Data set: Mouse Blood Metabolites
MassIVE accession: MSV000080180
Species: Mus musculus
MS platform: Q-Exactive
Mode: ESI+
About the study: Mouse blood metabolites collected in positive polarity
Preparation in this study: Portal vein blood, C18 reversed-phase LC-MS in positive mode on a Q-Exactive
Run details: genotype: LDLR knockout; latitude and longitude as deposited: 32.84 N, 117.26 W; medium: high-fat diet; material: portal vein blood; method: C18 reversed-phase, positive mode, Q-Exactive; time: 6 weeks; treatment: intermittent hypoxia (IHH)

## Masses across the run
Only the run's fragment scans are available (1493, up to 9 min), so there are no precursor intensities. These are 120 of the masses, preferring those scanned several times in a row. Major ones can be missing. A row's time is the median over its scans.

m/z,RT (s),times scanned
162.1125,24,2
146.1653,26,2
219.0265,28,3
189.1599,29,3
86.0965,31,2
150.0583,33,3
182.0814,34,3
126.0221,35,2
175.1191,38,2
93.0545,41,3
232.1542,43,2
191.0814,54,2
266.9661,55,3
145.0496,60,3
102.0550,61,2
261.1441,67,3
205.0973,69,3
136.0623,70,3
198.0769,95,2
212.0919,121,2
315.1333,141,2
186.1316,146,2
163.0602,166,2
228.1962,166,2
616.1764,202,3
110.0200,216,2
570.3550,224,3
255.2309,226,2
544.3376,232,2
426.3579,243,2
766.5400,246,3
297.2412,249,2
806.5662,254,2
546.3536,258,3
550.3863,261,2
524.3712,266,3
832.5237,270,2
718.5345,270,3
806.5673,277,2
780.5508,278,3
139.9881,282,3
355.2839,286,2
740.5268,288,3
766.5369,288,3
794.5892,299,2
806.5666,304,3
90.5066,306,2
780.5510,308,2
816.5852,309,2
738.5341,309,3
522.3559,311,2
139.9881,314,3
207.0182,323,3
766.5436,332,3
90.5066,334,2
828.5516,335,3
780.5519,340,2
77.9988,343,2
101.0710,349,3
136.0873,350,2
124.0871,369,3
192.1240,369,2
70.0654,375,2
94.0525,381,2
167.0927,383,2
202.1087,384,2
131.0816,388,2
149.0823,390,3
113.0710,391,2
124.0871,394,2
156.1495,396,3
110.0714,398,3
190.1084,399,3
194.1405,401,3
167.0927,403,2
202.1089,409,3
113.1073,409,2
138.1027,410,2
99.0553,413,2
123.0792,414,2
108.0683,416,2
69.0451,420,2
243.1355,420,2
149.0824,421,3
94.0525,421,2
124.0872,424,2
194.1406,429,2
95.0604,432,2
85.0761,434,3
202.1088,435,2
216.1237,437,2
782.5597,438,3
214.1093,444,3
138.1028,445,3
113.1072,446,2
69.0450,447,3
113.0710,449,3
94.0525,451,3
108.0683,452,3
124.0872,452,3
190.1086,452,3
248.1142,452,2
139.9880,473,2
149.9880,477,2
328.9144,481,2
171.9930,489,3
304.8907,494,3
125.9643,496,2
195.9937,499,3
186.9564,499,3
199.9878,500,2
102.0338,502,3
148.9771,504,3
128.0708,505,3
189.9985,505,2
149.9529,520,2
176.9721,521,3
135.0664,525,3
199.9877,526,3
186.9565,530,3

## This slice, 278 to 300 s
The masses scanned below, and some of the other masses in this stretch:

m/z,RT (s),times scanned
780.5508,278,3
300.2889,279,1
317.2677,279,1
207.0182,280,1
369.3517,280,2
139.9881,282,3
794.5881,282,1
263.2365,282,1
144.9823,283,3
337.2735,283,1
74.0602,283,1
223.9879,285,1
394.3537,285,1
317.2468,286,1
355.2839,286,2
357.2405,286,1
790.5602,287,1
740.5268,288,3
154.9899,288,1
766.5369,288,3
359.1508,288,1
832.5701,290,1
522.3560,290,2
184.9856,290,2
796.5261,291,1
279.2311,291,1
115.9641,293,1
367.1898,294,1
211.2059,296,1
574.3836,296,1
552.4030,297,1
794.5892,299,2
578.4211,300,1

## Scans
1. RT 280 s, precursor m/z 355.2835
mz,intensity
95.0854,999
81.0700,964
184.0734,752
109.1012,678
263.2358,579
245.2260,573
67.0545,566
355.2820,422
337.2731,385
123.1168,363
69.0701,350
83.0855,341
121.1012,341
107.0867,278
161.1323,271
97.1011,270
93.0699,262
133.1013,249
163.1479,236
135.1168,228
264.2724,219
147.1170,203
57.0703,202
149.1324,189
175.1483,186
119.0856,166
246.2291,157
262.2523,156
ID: Mass differences fit H2O to 337.2731. Fragments with one fitting formula: 149.1324 C11H17+, 147.1170 C11H15+, 135.1168 C10H15+, 133.1013 C10H13+, 123.1168 C9H15+, 121.1012 C9H13+, 119.0856 C9H11+, 109.1012 C8H13+, 107.0867 C8H11+, 97.1011 C7H13+, 95.0854 C7H11+, 93.0699 C7H9+, 83.0855 C6H11+, 81.0700 C6H9+, 69.0701 C5H9+, 67.0545 C5H7+, 57.0703 C4H9+. No formula scored well. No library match.

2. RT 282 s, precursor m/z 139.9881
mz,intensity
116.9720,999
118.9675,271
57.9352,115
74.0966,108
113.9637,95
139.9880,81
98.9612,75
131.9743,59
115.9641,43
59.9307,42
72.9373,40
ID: Likely inorganic or metal-containing ion. Estimated probability 0.80.

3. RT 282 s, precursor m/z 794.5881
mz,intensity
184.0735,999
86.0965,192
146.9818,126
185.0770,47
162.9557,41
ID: Tentatively the lipid PC O-34:1;O3 (C42H84NO10P, [M+H]+). Estimated probability 0.67.
Peak assignments: m/z 184.0735 C5H15NO4P+ | m/z 86.0965 C5H12N+

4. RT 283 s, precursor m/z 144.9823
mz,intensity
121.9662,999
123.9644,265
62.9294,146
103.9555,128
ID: Likely inorganic or metal-containing ion. Estimated probability 0.80.

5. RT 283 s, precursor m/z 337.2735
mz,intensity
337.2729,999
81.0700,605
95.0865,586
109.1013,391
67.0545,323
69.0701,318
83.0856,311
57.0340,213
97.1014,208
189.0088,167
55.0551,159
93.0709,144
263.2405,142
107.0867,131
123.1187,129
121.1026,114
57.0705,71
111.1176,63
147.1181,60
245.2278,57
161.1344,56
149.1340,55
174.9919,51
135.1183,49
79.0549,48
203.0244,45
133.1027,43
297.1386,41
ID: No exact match. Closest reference: MG 18:1 ([M+H-H2O]+ 339.2894), shifted by -2.0157 (-H2). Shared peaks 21, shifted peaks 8. That gives C21H37O3+. Treat the relationship as a lead only.
Peak assignments: m/z 337.2729 C21H37O3+ (precursor) | m/z 245.2278 C18H29+ loss of C3H8O3 | m/z 147.1181 C11H15+ loss of C10H22O3 | m/z 121.1026 C9H13+ | m/z 111.1176 C8H15+ | m/z 109.1013 C8H13+ | m/z 107.0867 C8H11+ | m/z 97.1014 C7H13+ | m/z 95.0865 C7H11+ | m/z 93.0709 C7H9+ | m/z 83.0856 C6H11+ | m/z 81.0700 C6H9+ | m/z 79.0549 C6H7+ | m/z 69.0701 C5H9+ | m/z 67.0545 C5H7+ | m/z 57.0705 C4H9+ | m/z 57.0340 C3H5O+ | m/z 55.0551 C4H7+

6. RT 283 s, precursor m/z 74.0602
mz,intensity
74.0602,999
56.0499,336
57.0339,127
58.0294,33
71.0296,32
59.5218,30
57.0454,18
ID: Likely formula C3H7NO ([M+H]+, ion C3H8NO+). Estimated probability 0.90.
Peak assignments: m/z 74.0602 C3H8NO+ (precursor) | m/z 58.0294 C2H4NO+ loss of CH4 | m/z 57.0339 C3H5O+ loss of NH3 | m/z 56.0499 C3H6N+ loss of H2O
Chance of each structure for C3H7NO [M+H]+: Aminoacetone, CC(=O)CN, p=0.32 | something else, p=0.68

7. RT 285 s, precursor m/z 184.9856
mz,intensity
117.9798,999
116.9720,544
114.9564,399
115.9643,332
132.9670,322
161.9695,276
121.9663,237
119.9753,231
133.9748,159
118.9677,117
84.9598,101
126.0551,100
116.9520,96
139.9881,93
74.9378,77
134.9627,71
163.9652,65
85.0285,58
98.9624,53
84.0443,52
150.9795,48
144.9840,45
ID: Likely inorganic or metal-containing ion. Estimated probability 0.80.

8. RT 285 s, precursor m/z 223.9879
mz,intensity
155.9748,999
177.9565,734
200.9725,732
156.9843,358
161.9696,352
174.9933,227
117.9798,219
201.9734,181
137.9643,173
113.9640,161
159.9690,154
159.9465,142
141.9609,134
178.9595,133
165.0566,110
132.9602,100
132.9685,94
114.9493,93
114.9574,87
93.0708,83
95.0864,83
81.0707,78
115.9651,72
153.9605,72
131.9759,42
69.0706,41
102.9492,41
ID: Likely inorganic or metal-containing ion. Estimated probability 0.80.

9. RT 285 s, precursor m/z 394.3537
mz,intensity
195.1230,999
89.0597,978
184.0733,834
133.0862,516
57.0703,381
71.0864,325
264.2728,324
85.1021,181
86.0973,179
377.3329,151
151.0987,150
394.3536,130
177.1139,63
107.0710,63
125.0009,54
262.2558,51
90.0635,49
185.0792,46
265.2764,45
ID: Fragments with one fitting formula: 89.0597 C4H9O2+, 86.0973 C5H12N+, 85.1021 C6H13+, 71.0864 C5H11+, 57.0703 C4H9+. Commonly read as 89.0597 (polyethylene glycol unit), though other structures fit. No formula scored well. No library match.

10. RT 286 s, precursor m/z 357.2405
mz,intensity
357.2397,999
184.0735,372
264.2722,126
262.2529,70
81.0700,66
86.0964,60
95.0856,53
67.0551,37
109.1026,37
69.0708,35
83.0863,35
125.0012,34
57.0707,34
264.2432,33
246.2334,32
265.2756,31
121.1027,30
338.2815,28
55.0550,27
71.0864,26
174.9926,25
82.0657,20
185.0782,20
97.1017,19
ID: Fragments with one fitting formula: 109.1026 C8H13+, 97.1017 C7H13+, 95.0856 C7H11+, 86.0964 C5H12N+, 83.0863 C6H11+, 82.0657 C5H8N+, 81.0700 C6H9+, 71.0864 C5H11+, 69.0708 C5H9+, 67.0551 C5H7+, 57.0707 C4H9+, 55.0550 C4H7+. No formula scored well. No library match.

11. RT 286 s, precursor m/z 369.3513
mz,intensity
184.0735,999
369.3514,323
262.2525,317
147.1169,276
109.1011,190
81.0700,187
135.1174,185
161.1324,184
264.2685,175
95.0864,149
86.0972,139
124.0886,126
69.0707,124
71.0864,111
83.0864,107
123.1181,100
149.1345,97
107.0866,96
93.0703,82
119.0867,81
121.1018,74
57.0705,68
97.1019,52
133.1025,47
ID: Fragments with one fitting formula: 161.1324 C12H17+, 147.1169 C11H15+, 135.1174 C10H15+, 123.1181 C9H15+, 121.1018 C9H13+, 119.0867 C9H11+, 109.1011 C8H13+, 107.0866 C8H11+, 97.1019 C7H13+, 95.0864 C7H11+, 93.0703 C7H9+, 86.0972 C5H12N+, 83.0864 C6H11+, 81.0700 C6H9+, 71.0864 C5H11+, 69.0707 C5H9+, 57.0705 C4H9+. No formula scored well. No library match.

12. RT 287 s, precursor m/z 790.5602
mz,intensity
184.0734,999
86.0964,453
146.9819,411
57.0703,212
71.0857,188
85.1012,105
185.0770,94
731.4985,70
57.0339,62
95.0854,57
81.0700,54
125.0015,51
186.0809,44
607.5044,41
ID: Tentatively the lipid PS 36:1 (C42H80NO10P, [M+H]+). The call may need more than this one scan. Estimated probability 0.53.
Peak assignments: m/z 184.0734 C5H15NO4P+ | m/z 95.0854 C7H11+ | m/z 86.0964 C5H12N+ | m/z 85.1012 C6H13+ | m/z 81.0700 C6H9+ | m/z 71.0857 C5H11+ | m/z 57.0703 C4H9+ | m/z 57.0339 C3H5O+

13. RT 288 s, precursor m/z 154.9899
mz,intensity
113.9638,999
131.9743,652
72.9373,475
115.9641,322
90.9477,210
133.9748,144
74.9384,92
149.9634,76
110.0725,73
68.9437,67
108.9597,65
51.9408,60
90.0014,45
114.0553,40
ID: Likely inorganic or metal-containing ion. Estimated probability 0.80.

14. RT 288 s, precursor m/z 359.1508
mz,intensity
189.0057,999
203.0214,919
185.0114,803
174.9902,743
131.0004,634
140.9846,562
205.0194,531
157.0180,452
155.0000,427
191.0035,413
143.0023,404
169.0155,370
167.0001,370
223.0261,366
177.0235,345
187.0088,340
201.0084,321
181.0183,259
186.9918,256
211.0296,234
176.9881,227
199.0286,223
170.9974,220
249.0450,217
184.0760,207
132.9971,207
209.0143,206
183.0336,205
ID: Likely metal adduct ion. Estimated probability 0.81.

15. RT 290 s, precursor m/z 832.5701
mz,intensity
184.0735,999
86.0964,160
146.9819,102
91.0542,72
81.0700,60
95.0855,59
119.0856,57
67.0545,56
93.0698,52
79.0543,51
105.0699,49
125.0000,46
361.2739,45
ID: Likely formula C44H82NO11P ([M+H]+, ion C44H83NO11P+). Estimated probability 0.76. Likely class: Glycerophospholipids.
Peak assignments: m/z 361.2739 C23H37O3+ | m/z 184.0735 C5H15NO4P+ | m/z 125.0000 C2H6O4P+ | m/z 119.0856 C9H11+ | m/z 105.0699 C8H9+ | m/z 95.0855 C7H11+ | m/z 93.0698 C7H9+ | m/z 91.0542 C7H7+ | m/z 86.0964 C5H12N+ | m/z 81.0700 C6H9+ | m/z 79.0543 C6H7+ | m/z 67.0545 C5H7+
Chance of each structure for C44H82NO11P [M+H]+: p-isopgf2-pc, CCCCCCCCCCCCCCCC(=O)OCC(COP(=O)([O-])OCC[N+](C)(C)C)OC(=O)CCCC=CCC1C(O)CC(O)C1C=CC(O)CCCCC, p=0.23 | CCCCCCCCCCCCCCCCOCC(COP(=O)([O-])OCC[N+](C)(C)C)OC(=O)CCCC=CCC1C2CC(OO2)C1C=CC(CCCCC)OO, p=0.05 | CCC=CCC(O)C=CC1OC(O)CC(O)C1CC=CCCCC(=O)OC(COCCCCCCCCCCCCCCCC)COP(=O)([O-])OCC[N+](C)(C)C, p=0.05 | CCCCCCCCCCCCCCC=COC(COC(=O)CCCCC(=O)CC1C(O)CC(O)C1C=CC(O)CCCCC)COP(=O)([O-])OCC[N+](C)(C)C, p=0.04 | CCCCCCCCCCCCCCC=COCC(COP(=O)([O-])OCC[N+](C)(C)C)OC(=O)CCCC=CCC1C(O)CC(O)OC1C=CC(O)CCCCC, p=0.04 | something else, p=0.59

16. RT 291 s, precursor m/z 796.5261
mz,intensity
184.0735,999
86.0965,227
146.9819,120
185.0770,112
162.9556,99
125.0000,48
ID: Tentative composition C45H76NNaO7P+. This ion alone may not settle the call. Estimated probability 0.53.
Peak assignments: m/z 146.9819 C2H5NaO4P+ | m/z 86.0965 C5H12N+

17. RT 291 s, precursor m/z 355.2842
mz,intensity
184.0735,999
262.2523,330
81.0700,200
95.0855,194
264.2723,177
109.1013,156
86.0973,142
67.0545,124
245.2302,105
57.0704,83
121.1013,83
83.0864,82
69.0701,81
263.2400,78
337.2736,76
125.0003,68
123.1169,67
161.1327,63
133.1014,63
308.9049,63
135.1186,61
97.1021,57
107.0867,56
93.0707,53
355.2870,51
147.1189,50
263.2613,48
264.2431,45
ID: Fragments with one fitting formula: 133.1014 C10H13+, 123.1169 C9H15+, 121.1013 C9H13+, 109.1013 C8H13+, 107.0867 C8H11+, 97.1021 C7H13+, 95.0855 C7H11+, 93.0707 C7H9+, 86.0973 C5H12N+, 83.0864 C6H11+, 81.0700 C6H9+, 69.0701 C5H9+, 67.0545 C5H7+, 57.0704 C4H9+. No formula scored well. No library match.

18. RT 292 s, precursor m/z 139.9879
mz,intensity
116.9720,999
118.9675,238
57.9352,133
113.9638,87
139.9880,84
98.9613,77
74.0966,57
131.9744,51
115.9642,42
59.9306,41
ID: Likely inorganic or metal-containing ion. Estimated probability 0.80.

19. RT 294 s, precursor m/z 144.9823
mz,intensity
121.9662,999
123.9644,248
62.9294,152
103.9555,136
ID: Likely inorganic or metal-containing ion. Estimated probability 0.80.

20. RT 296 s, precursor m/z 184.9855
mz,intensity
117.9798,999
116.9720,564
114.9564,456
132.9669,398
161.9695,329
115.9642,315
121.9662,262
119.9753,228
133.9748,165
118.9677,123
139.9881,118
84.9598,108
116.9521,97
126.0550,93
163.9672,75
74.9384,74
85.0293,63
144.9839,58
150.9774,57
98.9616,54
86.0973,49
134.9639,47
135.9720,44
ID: Likely inorganic or metal-containing ion. Estimated probability 0.80.

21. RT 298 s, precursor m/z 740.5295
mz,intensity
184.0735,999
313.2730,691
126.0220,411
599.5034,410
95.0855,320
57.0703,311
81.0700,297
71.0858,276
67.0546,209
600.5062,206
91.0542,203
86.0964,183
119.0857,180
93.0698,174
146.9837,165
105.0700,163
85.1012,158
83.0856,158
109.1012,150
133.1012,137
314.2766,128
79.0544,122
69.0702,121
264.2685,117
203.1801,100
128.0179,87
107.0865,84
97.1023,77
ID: Tentative composition C41H75NO8P+. A better scan would help confirm this. Estimated probability 0.86.
Peak assignments: m/z 599.5034 C39H67O4+ loss of C2H8NO4P | m/z 313.2730 C19H37O3+ | m/z 264.2685 C18H34N+ | m/z 203.1801 C15H23+ | m/z 184.0735 C5H15NO4P+ | m/z 146.9837 C4H4O4P+ | m/z 133.1012 C10H13+ | m/z 119.0857 C9H11+ | m/z 109.1012 C8H13+ | m/z 107.0865 C8H11+ | m/z 105.0700 C8H9+ | m/z 97.1023 C7H13+ | m/z 95.0855 C7H11+ | m/z 93.0698 C7H9+ | m/z 91.0542 C7H7+ | m/z 86.0964 C5H12N+ | m/z 85.1012 C6H13+ | m/z 83.0856 C6H11+ | m/z 81.0700 C6H9+ | m/z 79.0544 C6H7+ | m/z 71.0858 C5H11+ | m/z 69.0702 C5H9+ | m/z 67.0546 C5H7+ | m/z 57.0703 C4H9+

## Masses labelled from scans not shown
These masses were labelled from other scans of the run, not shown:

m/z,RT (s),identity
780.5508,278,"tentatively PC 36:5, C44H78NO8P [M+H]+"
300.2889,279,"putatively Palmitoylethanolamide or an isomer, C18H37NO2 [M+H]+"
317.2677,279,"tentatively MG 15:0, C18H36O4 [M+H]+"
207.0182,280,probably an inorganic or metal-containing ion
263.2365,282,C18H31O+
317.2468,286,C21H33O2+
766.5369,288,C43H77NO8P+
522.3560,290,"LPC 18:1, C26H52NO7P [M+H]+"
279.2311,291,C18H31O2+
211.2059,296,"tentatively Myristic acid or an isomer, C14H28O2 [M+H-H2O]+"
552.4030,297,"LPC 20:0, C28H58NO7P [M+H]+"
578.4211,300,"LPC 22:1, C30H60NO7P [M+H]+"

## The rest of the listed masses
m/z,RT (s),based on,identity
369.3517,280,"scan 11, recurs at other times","unassigned (perhaps background, or a peak's tail)"
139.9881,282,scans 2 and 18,probably an inorganic or metal-containing ion
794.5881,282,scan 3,"tentatively PC O-34:1;O3, C42H84NO10P [M+H]+"
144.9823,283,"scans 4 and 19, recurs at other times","probably an inorganic or metal-containing ion (perhaps background, or a peak's tail)"
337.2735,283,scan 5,C21H37O3+
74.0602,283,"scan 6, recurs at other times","probably C3H7NO [M+H]+ (perhaps background, or a peak's tail)"
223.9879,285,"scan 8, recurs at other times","probably an inorganic or metal-containing ion (perhaps background, or a peak's tail)"
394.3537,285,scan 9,unassigned
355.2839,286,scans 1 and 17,unassigned
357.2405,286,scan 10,unassigned
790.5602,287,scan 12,"tentatively PS 36:1, C42H80NO10P [M+H]+"
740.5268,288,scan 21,tentatively C41H75NO8P+
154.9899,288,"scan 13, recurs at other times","probably an inorganic or metal-containing ion (perhaps background, or a peak's tail)"
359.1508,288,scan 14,probably a metal adduct ion
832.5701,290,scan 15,probably C44H82NO11P [M+H]+
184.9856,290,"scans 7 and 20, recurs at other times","probably an inorganic or metal-containing ion (perhaps background, or a peak's tail)"
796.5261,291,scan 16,tentatively C45H76NNaO7P+
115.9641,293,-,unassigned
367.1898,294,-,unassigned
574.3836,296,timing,probably [M+Na]+ of the molecule that gives 552.4030 (LPC 20:0)
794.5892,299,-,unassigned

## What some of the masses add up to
- At 297 s, 2 masses probably come from one molecule, LPC 20:0 (C28H58NO7P): 552.4030 [M+H]+ and 574.3836 [M+Na]+.